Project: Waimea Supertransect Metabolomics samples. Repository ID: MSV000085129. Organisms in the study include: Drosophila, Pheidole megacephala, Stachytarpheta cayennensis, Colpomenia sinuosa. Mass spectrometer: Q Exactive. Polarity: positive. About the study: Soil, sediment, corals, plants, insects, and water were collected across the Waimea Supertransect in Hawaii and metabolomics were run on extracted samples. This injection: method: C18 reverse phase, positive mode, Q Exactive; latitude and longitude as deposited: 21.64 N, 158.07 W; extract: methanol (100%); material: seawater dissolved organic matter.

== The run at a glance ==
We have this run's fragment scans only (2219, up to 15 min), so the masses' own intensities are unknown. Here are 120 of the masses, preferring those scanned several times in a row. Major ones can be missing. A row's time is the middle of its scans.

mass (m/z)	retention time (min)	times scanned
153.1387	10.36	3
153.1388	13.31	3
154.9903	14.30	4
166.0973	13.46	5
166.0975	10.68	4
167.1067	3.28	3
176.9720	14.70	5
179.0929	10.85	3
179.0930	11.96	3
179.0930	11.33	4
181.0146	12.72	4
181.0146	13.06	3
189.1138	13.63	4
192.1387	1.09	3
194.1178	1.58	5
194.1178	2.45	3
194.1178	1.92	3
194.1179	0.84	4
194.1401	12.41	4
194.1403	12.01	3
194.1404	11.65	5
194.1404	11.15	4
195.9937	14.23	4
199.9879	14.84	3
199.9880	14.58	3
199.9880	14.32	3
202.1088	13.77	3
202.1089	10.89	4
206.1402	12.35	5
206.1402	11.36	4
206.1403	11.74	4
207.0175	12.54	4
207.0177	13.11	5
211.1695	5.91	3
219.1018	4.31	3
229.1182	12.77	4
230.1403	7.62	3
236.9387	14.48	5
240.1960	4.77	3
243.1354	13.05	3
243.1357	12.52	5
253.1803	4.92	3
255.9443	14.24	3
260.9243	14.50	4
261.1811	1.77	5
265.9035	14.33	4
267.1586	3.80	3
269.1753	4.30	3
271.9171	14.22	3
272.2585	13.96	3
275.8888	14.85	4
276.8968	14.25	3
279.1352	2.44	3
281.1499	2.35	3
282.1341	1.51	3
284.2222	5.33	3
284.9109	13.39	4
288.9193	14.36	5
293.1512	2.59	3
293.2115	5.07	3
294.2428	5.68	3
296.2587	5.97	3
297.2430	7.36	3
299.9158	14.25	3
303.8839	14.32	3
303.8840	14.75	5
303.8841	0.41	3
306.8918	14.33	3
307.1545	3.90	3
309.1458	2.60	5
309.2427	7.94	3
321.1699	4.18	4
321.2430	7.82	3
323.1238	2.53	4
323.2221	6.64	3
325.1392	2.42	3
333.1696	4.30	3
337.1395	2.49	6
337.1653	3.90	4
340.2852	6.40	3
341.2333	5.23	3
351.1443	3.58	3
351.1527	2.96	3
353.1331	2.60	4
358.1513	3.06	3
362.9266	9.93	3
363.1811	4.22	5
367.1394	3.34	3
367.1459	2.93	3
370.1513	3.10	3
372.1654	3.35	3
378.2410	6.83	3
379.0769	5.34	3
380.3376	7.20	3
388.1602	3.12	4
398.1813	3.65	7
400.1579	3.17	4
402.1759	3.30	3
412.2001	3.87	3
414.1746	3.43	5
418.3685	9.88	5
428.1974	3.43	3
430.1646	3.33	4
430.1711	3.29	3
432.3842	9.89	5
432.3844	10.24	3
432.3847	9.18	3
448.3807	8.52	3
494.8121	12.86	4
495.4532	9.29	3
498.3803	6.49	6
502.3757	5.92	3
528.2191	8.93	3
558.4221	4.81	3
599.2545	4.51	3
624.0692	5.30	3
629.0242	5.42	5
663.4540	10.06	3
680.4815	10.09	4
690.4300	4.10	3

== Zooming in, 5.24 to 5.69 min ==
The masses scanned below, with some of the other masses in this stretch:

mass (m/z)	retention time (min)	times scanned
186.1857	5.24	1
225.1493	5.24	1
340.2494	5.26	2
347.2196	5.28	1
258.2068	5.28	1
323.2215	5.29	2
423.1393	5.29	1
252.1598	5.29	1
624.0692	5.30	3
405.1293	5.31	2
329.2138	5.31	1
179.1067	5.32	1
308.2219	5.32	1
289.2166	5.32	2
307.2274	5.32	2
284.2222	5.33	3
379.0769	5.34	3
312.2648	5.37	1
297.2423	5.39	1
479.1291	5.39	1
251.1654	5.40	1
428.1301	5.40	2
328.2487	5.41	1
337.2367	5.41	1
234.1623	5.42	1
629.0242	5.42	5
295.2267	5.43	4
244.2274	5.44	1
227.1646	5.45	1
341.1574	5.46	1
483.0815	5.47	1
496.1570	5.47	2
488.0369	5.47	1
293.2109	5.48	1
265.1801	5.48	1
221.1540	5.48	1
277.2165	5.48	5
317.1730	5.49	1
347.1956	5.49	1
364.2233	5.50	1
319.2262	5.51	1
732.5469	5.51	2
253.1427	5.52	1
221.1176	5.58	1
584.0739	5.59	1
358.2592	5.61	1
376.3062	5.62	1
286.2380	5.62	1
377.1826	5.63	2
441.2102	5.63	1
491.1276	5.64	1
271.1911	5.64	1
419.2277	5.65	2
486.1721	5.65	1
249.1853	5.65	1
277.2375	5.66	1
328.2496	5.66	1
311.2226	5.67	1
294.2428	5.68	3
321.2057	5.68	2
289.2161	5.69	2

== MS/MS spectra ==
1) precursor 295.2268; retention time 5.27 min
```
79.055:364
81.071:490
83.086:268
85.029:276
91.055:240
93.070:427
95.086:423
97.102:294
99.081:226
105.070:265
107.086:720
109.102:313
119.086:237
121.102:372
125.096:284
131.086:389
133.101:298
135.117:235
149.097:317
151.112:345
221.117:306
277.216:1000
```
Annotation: Ion formula C18H31O3+; adduct and structure open. Estimated probability 1.00.
Fragment ions:
  79.055: C6H7+
  81.071: C6H9+
  83.086: C6H11+
  85.029: C4H5O2+
  91.055: C7H7+
  93.070: C7H9+
  95.086: C7H11+
  97.102: C7H13+
  99.081: C6H11O+
  105.070: C8H9+
  107.086: C8H11+
  109.102: C8H13+
  119.086: C9H11+
  121.102: C9H13+
  125.096: C8H13O+
  131.086: C10H11+
  133.101: C10H13+
  135.117: C10H15+
  149.097: C10H13O+
  151.112: C10H15O+
  277.216: C18H29O2+ (loss of H2O)

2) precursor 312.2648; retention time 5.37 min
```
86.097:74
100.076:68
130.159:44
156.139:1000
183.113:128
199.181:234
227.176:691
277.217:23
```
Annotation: Candidate ion formulas, none certain: C17H34N3O2+ 0.51. If C17H34N3O2+: fragments: 227.176 C12H23N2O2+, 199.181 C11H23N2O+, 183.113 C9H15N2O2+, 156.139 C9H18NO+, 130.159 C8H20N+, 100.076 C5H10NO+, 86.097 C5H12N+.

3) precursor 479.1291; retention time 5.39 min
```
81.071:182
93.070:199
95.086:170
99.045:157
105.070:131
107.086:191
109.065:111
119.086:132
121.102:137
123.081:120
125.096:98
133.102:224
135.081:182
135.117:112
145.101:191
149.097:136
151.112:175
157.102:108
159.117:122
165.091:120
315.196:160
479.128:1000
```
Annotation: Candidate ion formulas, none certain: C21H23N2O11+ 0.20. Fragments with one fitting formula: 159.117 C12H15+, 157.102 C12H13+, 151.112 C10H15O+, 149.097 C10H13O+, 145.101 C11H13+, 135.117 C10H15+, 135.081 C9H11O+, 133.102 C10H13+, 125.096 C8H13O+, 123.081 C8H11O+, 121.102 C9H13+, 119.086 C9H11+, 109.065 C7H9O+, 107.086 C8H11+, 105.070 C8H9+, 99.045 C5H7O2+, 95.086 C7H11+, 93.070 C7H9+, 81.071 C6H9+.

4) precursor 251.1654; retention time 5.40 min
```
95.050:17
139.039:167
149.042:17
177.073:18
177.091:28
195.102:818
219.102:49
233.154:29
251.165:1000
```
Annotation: Tentatively 3,5-Di-Tert-Butyl-4-Hydroxybenzoic Acid, CC(C)(C)c1cc(C(=O)O)cc(C(C)(C)C)c1O (C15H22O3, [M+H]+). Estimated probability 0.56.
Fragment ions:
  139.039: C7H7O3+
  195.102: C11H15O3+ (loss of C4H8)
  251.165: C15H23O3+ (precursor)
Chance of each structure for C15H22O3 [M+H]+:
  0.56 3,5-Di-Tert-Butyl-4-Hydroxybenzoic Acid, CC(C)(C)c1cc(C(=O)O)cc(C(C)(C)C)c1O
  0.44 none of these

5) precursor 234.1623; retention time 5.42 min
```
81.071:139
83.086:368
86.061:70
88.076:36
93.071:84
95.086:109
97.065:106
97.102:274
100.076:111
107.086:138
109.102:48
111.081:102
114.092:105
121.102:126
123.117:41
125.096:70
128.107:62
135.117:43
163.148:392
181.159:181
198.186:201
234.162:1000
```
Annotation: Tentative composition C12H25ClNO+. Estimated probability 0.79.
Fragment ions:
  81.071: C6H9+
  83.086: C6H11+
  86.061: C4H8NO+
  88.076: C4H10NO+
  93.071: C7H9+
  95.086: C7H11+
  97.065: C6H9O+
  97.102: C7H13+
  100.076: C5H10NO+
  107.086: C8H11+
  109.102: C8H13+
  111.081: C7H11O+
  114.092: C6H12NO+
  121.102: C9H13+
  123.117: C9H15+
  125.096: C8H13O+
  128.107: C7H14NO+
  198.186: C12H24NO+ (loss of HCl)
  234.162: C12H25ClNO+ (precursor)

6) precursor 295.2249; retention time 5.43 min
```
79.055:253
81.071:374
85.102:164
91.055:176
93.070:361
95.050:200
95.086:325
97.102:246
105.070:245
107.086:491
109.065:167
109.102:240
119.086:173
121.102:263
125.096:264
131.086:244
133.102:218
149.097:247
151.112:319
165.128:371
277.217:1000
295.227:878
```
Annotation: Fragments with one fitting formula: 97.102 C7H13+, 95.086 C7H11+, 95.050 C6H7O+, 93.070 C7H9+, 91.055 C7H7+, 85.102 C6H13+, 81.071 C6H9+, 79.055 C6H7+. Commonly read as 91.055 (benzyl or tropylium), though other structures fit.

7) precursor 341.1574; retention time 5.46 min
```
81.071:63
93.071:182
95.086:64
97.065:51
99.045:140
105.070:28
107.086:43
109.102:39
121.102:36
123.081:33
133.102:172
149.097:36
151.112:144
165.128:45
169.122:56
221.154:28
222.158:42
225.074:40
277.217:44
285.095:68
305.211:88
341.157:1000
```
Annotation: Likely formula C15H26O7 ([M+Na]+, ion C15H26NaO7+). This ion alone may not settle the call. Estimated probability 0.88.
Fragment ions:
  81.071: C6H9+
  93.071: C7H9+
  95.086: C7H11+
  97.065: C6H9O+
  99.045: C5H7O2+
  105.070: C8H9+
  107.086: C8H11+
  109.102: C8H13+
  121.102: C9H13+
  123.081: C8H11O+
  133.102: C10H13+
  149.097: C10H13O+
  151.112: C10H15O+
  165.128: C11H17O+
  169.122: C10H17O2+
  221.154: C14H21O2+
  225.074: C9H14NaO5+
  285.095: C11H18NaO7+ (loss of C4H8)
  341.157: C15H26NaO7+ (precursor)

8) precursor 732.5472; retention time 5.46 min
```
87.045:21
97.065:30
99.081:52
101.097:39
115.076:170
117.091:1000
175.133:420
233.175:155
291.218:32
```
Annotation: Likely PPG (12), CC(O)COC(C)COC(C)COC(C)COC(C)COC(C)COC(C)COC(C)COC(C)COC(C)COC(C)COC(C)CO (C36H74O13, [M+NH4]+). Estimated probability 0.79.
Fragment ions:
  99.081: C6H11O+
  115.076: C6H11O2+
  117.091: C6H13O2+
  175.133: C9H19O3+
  233.175: C12H25O4+
Chance of each structure for C36H74O13 [M+NH4]+:
  0.79 PPG (12), CC(O)COC(C)COC(C)COC(C)COC(C)COC(C)COC(C)COC(C)COC(C)COC(C)COC(C)COC(C)CO
  0.21 none of these

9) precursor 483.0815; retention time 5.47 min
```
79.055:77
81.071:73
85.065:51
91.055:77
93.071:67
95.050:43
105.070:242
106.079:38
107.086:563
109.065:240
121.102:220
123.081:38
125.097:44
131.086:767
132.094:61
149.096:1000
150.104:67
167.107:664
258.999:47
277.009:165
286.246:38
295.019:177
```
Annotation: Candidate ion formulas, none certain: C18H19N4O10S+ 0.14. Fragments with one fitting formula: 131.086 C10H11+, 121.102 C9H13+, 109.065 C7H9O+, 107.086 C8H11+, 105.070 C8H9+, 93.071 C7H9+, 91.055 C7H7+, 85.065 C5H9O+, 81.071 C6H9+, 79.055 C6H7+.

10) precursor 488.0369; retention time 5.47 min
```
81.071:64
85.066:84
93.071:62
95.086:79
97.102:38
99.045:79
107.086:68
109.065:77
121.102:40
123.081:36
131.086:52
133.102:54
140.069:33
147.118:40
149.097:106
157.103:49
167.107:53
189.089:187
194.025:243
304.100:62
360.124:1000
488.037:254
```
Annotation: Fragments with one fitting formula: 149.097 C10H13O+, 133.102 C10H13+, 131.086 C10H11+, 109.065 C7H9O+, 107.086 C8H11+, 99.045 C5H7O2+, 95.086 C7H11+, 93.071 C7H9+, 85.066 C5H9O+.

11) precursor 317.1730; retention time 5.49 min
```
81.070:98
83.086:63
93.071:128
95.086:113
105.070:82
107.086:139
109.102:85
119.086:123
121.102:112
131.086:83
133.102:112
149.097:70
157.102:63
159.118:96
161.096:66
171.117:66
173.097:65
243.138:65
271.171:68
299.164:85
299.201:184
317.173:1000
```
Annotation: Mass differences fit H2O to 299.164. Fragments with one fitting formula: 159.118 C12H15+, 149.097 C10H13O+, 133.102 C10H13+, 131.086 C10H11+, 121.102 C9H13+, 119.086 C9H11+, 109.102 C8H13+, 107.086 C8H11+, 105.070 C8H9+, 95.086 C7H11+, 93.071 C7H9+, 83.086 C6H11+, 81.070 C6H9+.

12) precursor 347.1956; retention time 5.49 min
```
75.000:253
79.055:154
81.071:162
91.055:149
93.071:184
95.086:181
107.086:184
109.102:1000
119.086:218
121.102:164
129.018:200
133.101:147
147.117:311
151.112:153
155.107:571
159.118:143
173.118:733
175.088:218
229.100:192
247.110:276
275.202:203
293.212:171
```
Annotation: Candidate ion formulas, none certain: C19H27N2O4+ 0.08. Fragments with one fitting formula: 159.118 C12H15+, 147.117 C11H15+, 133.101 C10H13+, 121.102 C9H13+, 119.086 C9H11+, 109.102 C8H13+, 107.086 C8H11+, 95.086 C7H11+, 93.071 C7H9+, 91.055 C7H7+, 81.071 C6H9+, 79.055 C6H7+.

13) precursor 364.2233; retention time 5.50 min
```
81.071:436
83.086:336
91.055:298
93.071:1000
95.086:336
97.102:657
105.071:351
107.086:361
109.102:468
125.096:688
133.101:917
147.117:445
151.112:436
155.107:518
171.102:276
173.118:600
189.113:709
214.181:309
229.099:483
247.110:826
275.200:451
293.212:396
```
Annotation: Tentative composition C18H35ClNO4+. Estimated probability 0.74.
Fragment ions:
  81.071: C6H9+
  83.086: C6H11+
  91.055: C7H7+
  93.071: C7H9+
  95.086: C7H11+
  97.102: C7H13+
  105.071: C8H9+
  107.086: C8H11+
  109.102: C8H13+
  125.096: C8H13O+
  133.101: C10H13+
  147.117: C11H15+
  151.112: C10H15O+
  155.107: C9H15O2+
  171.102: C9H15O3+
  173.118: C9H17O3+
  189.113: C9H17O4+
  214.181: C12H24NO2+
  247.110: C12H20ClO3+

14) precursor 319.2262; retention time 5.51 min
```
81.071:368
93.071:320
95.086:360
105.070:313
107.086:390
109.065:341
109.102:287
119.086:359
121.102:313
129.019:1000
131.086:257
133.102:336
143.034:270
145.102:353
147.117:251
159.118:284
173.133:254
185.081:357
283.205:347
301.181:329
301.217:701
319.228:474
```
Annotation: Ion formula C20H31O3+; adduct and structure open. Estimated probability 0.99.
Fragment ions:
  81.071: C6H9+
  93.071: C7H9+
  95.086: C7H11+
  105.070: C8H9+
  107.086: C8H11+
  109.065: C7H9O+
  109.102: C8H13+
  119.086: C9H11+
  121.102: C9H13+
  131.086: C10H11+
  133.102: C10H13+
  145.102: C11H13+
  147.117: C11H15+
  159.118: C12H15+
  173.133: C13H17+
  301.217: C20H29O2+ (loss of H2O)
  319.228: C20H31O3+ (precursor)

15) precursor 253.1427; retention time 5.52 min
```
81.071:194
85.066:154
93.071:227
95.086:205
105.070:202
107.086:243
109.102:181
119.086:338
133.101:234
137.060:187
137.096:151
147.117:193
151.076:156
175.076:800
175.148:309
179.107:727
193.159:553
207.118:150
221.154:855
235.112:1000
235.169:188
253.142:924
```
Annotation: Tentative composition C12H22NaO4+.

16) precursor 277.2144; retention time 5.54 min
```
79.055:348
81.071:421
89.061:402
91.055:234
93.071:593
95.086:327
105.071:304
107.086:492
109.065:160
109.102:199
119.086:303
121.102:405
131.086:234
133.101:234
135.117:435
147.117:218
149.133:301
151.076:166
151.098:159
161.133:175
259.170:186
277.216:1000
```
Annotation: Candidate ion formulas, none certain: C16H30NaO2+ 0.12. Fragments with one fitting formula: 161.133 C12H17+, 149.133 C11H17+, 133.101 C10H13+, 131.086 C10H11+, 109.102 C8H13+, 95.086 C7H11+, 89.061 C4H9O2+, 81.071 C6H9+. Commonly read as 89.061 (polyethylene glycol unit), though other structures fit.

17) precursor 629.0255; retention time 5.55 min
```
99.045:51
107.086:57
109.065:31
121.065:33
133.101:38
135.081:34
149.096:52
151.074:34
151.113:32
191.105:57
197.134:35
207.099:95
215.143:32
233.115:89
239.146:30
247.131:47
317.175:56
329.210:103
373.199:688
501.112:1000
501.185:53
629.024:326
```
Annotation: Fragments with one fitting formula: 107.086 C8H11+, 99.045 C5H7O2+.

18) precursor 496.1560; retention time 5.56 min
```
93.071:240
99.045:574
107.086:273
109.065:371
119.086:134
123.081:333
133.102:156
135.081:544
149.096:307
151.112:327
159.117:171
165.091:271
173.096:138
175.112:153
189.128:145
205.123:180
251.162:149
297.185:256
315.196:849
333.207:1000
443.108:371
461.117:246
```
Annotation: Candidate ion formulas, none certain: C17H32NNaO12P+ 0.11. Fragments with one fitting formula: 159.117 C12H15+, 149.096 C10H13O+, 135.081 C9H11O+, 133.102 C10H13+, 123.081 C8H11O+, 119.086 C9H11+, 109.065 C7H9O+, 107.086 C8H11+, 99.045 C5H7O2+, 93.071 C7H9+.

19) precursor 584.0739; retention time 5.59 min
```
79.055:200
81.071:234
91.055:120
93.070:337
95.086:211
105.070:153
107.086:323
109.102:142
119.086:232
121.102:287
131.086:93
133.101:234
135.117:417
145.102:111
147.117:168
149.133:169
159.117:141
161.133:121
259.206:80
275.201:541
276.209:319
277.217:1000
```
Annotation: Fragments with one fitting formula: 161.133 C12H17+, 159.117 C12H15+, 149.133 C11H17+, 147.117 C11H15+, 145.102 C11H13+, 135.117 C10H15+, 133.101 C10H13+, 131.086 C10H11+, 121.102 C9H13+, 119.086 C9H11+, 109.102 C8H13+, 107.086 C8H11+, 105.070 C8H9+, 95.086 C7H11+, 93.070 C7H9+, 91.055 C7H7+, 81.071 C6H9+, 79.055 C6H7+.

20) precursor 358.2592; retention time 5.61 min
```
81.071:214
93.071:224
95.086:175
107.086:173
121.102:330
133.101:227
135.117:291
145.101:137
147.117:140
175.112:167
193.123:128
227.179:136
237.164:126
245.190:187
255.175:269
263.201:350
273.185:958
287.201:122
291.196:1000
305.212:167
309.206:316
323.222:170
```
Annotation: Ion formula C19H36NO5+; adduct and structure open. Estimated probability 1.00.
Fragment ions:
  81.071: C6H9+
  93.071: C7H9+
  95.086: C7H11+
  107.086: C8H11+
  121.102: C9H13+
  133.101: C10H13+
  135.117: C10H15+
  145.101: C11H13+
  147.117: C11H15+
  175.112: C12H15O+
  193.123: C12H17O2+
  227.179: C17H23+
  245.190: C17H25O+
  255.175: C18H23O+
  263.201: C17H27O2+
  273.185: C18H25O2+
  287.201: C19H27O2+
  291.196: C18H27O3+
  305.212: C19H29O3+ (loss of 2 H2O + NH3)
  309.206: C18H29O4+
  323.222: C19H31O4+ (loss of H2O + NH3)

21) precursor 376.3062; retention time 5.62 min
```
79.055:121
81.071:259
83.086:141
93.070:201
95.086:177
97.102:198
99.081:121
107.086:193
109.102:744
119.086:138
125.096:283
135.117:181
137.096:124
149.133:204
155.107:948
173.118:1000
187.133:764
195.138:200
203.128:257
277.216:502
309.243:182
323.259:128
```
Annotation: Likely formula C20H38O5 ([M+NH4]+, ion C20H42NO5+). Estimated probability 0.94.
Fragment ions:
  79.055: C6H7+
  81.071: C6H9+
  83.086: C6H11+
  93.070: C7H9+
  95.086: C7H11+
  97.102: C7H13+
  99.081: C6H11O+
  107.086: C8H11+
  109.102: C8H13+
  119.086: C9H11+
  125.096: C8H13O+
  135.117: C10H15+
  137.096: C9H13O+
  149.133: C11H17+
  155.107: C9H15O2+
  173.118: C9H17O3+
  187.133: C10H19O3+
  195.138: C12H19O2+
  203.128: C10H19O4+
  277.216: C18H29O2+
  309.243: C19H33O3+
  323.259: C20H35O3+ (loss of 2 H2O + NH3)

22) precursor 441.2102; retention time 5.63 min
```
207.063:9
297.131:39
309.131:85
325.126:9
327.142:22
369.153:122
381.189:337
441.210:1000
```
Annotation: Likely formula C20H34O9 ([M+Na]+, ion C20H34NaO9+). Estimated probability 0.98.
Fragment ions:
  297.131: C13H22NaO6+
  309.131: C14H22NaO6+
  327.142: C14H24NaO7+
  369.153: C16H26NaO8+ (loss of C4H8O)
  381.189: C18H30NaO7+ (loss of C2H4O2)
  441.210: C20H34NaO9+ (precursor)

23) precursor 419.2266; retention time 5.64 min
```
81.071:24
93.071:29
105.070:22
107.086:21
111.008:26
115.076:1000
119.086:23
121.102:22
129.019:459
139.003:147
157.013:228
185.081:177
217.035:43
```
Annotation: Elutes with scan 22, and the two masses fit one molecule, C20H34O9, as [M+Na]+ there and [M+H]+ here. [M+H]+ of C20H34O9; a weak lead is CCCCOC(=O)COC(=O)CC(O)(CC(=O)OCCCC)C(=O)OCCCC or something close to it. Estimated probability 0.51. Class: Carboxylic acids and derivatives.
Fragment ions:
  115.076: C6H11O2+
  129.019: C5H5O4+
  157.013: C6H5O5+
  185.081: C9H13O4+
  217.035: C8H9O7+

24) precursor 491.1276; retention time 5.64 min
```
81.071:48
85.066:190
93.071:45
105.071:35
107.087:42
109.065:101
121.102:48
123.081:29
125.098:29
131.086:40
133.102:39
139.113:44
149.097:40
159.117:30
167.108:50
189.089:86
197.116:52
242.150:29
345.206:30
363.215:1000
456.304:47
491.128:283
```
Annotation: Fragments with one fitting formula: 109.065 C7H9O+, 85.066 C5H9O+.

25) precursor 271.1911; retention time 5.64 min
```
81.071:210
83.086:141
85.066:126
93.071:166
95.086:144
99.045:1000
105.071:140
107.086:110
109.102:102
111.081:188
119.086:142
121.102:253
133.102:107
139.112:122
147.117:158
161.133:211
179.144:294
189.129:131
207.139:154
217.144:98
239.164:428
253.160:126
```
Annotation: Likely formula C15H26O4 ([M+H]+, ion C15H27O4+). Estimated probability 0.86.
Fragment ions:
  81.071: C6H9+
  83.086: C6H11+
  85.066: C5H9O+
  93.071: C7H9+
  95.086: C7H11+
  99.045: C5H7O2+
  105.071: C8H9+
  107.086: C8H11+
  109.102: C8H13+
  111.081: C7H11O+
  119.086: C9H11+
  121.102: C9H13+
  133.102: C10H13+
  139.112: C9H15O+
  147.117: C11H15+
  161.133: C12H17+
  179.144: C12H19O+ (loss of C3H8O3)
  189.129: C13H17O+
  207.139: C13H19O2+
  217.144: C11H21O4+ (loss of C4H6)
  239.164: C14H23O3+ (loss of CH4O)

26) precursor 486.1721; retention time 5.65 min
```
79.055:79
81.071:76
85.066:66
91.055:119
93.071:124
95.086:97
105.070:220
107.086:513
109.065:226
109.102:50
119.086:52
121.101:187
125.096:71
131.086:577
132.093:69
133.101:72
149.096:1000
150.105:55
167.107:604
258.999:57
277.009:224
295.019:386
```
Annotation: Candidate ion formulas, none certain: C20H28N3O11+ 0.52. Top candidate: [M+H]+ of C20H27N3O11. If C20H28N3O11+: fragments: 167.107 C10H15O2+, 149.096 C10H13O+, 133.101 C10H13+, 131.086 C10H11+, 125.096 C8H13O+, 121.101 C9H13+, 119.086 C9H11+, 109.102 C8H13+, 109.065 C7H9O+, 107.086 C8H11+, 105.070 C8H9+, 95.086 C7H11+, 93.071 C7H9+, 91.055 C7H7+, 85.066 C5H9O+, 81.071 C6H9+, 79.055 C6H7+.

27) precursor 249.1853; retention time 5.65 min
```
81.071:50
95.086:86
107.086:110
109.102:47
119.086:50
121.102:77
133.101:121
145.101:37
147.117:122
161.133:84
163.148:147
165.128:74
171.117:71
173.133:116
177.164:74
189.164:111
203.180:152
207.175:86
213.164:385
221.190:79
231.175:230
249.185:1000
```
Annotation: Ion formula C16H25O2+; adduct and structure open. Estimated probability 1.00.
Fragment ions:
  81.071: C6H9+
  95.086: C7H11+
  107.086: C8H11+
  109.102: C8H13+
  119.086: C9H11+
  121.102: C9H13+
  133.101: C10H13+
  145.101: C11H13+
  147.117: C11H15+
  161.133: C12H17+ (loss of C4H8O2)
  163.148: C12H19+ (loss of C4H6O2)
  165.128: C11H17O+ (loss of C5H8O)
  171.117: C13H15+
  173.133: C13H17+ (loss of C3H8O2)
  177.164: C13H21+ (loss of C3H4O2)
  189.164: C14H21+ (loss of C2H4O2)
  203.180: C15H23+ (loss of CH2O2)
  207.175: C14H23O+ (loss of C2H2O)
  213.164: C16H21+ (loss of 2 H2O)
  221.190: C15H25O+ (loss of CO)
  231.175: C16H23O+ (loss of H2O)
  249.185: C16H25O2+ (precursor)

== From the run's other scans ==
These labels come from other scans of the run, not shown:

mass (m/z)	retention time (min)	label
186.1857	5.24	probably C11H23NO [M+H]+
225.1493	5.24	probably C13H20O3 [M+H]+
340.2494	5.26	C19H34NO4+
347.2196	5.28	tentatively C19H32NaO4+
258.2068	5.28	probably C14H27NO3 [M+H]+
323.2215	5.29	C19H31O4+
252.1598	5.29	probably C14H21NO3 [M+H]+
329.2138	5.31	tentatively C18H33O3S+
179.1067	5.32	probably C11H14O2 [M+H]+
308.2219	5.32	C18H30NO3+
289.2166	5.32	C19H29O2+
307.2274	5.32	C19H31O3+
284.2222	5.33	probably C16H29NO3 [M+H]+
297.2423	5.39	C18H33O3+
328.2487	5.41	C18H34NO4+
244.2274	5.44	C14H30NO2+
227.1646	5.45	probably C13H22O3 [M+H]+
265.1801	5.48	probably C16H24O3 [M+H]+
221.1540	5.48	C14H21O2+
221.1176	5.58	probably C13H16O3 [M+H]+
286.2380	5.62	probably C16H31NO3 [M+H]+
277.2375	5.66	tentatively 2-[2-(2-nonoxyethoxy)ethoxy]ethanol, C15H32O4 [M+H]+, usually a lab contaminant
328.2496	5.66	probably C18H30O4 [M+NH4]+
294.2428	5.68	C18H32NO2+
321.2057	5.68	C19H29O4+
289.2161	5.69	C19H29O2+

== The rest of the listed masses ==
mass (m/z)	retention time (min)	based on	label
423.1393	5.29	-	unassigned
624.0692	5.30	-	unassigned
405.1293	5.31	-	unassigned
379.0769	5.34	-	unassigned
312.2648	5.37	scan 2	unassigned
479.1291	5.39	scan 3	unassigned
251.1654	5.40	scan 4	tentatively 3,5-Di-Tert-Butyl-4-Hydroxybenzoic Acid, C15H22O3 [M+H]+, usually a lab contaminant
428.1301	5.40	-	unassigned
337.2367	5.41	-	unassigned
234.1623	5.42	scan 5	tentatively C12H25ClNO+
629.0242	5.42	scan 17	unassigned
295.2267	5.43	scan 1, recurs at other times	C18H31O3+ (perhaps background, or a peak's tail)
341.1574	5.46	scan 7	probably C15H26O7 [M+Na]+
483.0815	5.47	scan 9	unassigned
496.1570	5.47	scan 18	unassigned
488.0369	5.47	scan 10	unassigned
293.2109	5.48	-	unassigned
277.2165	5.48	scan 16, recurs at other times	unassigned (perhaps background, or a peak's tail)
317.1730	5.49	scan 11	unassigned
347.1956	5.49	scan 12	unassigned
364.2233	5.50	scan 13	tentatively C18H35ClNO4+
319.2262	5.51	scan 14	C20H31O3+
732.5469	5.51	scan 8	likely PPG (12), C36H74O13 [M+NH4]+, usually a lab contaminant
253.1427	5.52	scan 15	tentatively C12H22NaO4+
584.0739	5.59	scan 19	unassigned
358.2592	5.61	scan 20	C19H36NO5+
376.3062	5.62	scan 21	probably C20H38O5 [M+NH4]+
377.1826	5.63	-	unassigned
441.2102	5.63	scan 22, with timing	probably [M+Na]+ of the molecule that gives 419.2277 (C20H34O9), usually a lab contaminant
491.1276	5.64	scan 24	unassigned
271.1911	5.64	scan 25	probably C15H26O4 [M+H]+
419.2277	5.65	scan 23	tentatively CCCCOC(=O)COC(=O)CC(O)(CC(=O)OCCCC)C(=O)OCCCC or an isomer, C20H34O9 [M+H]+, usually a lab contaminant
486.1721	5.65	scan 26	unassigned
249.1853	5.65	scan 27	C16H25O2+
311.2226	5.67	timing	probably [M+H]+ of the molecule that gives 328.2496 (C18H30O4)

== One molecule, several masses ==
- At 5.65 min, 2 masses probably come from one molecule, tentatively CCCCOC(=O)COC(=O)CC(O)(CC(=O)OCCCC)C(=O)OCCCC or an isomer (C20H34O9), usually a lab contaminant: 419.2277 [M+H]+ and 441.2102 [M+Na]+.
- At 5.66 min, 2 masses probably come from one molecule, C18H30O4: 328.2496 [M+NH4]+ and 311.2226 [M+H]+.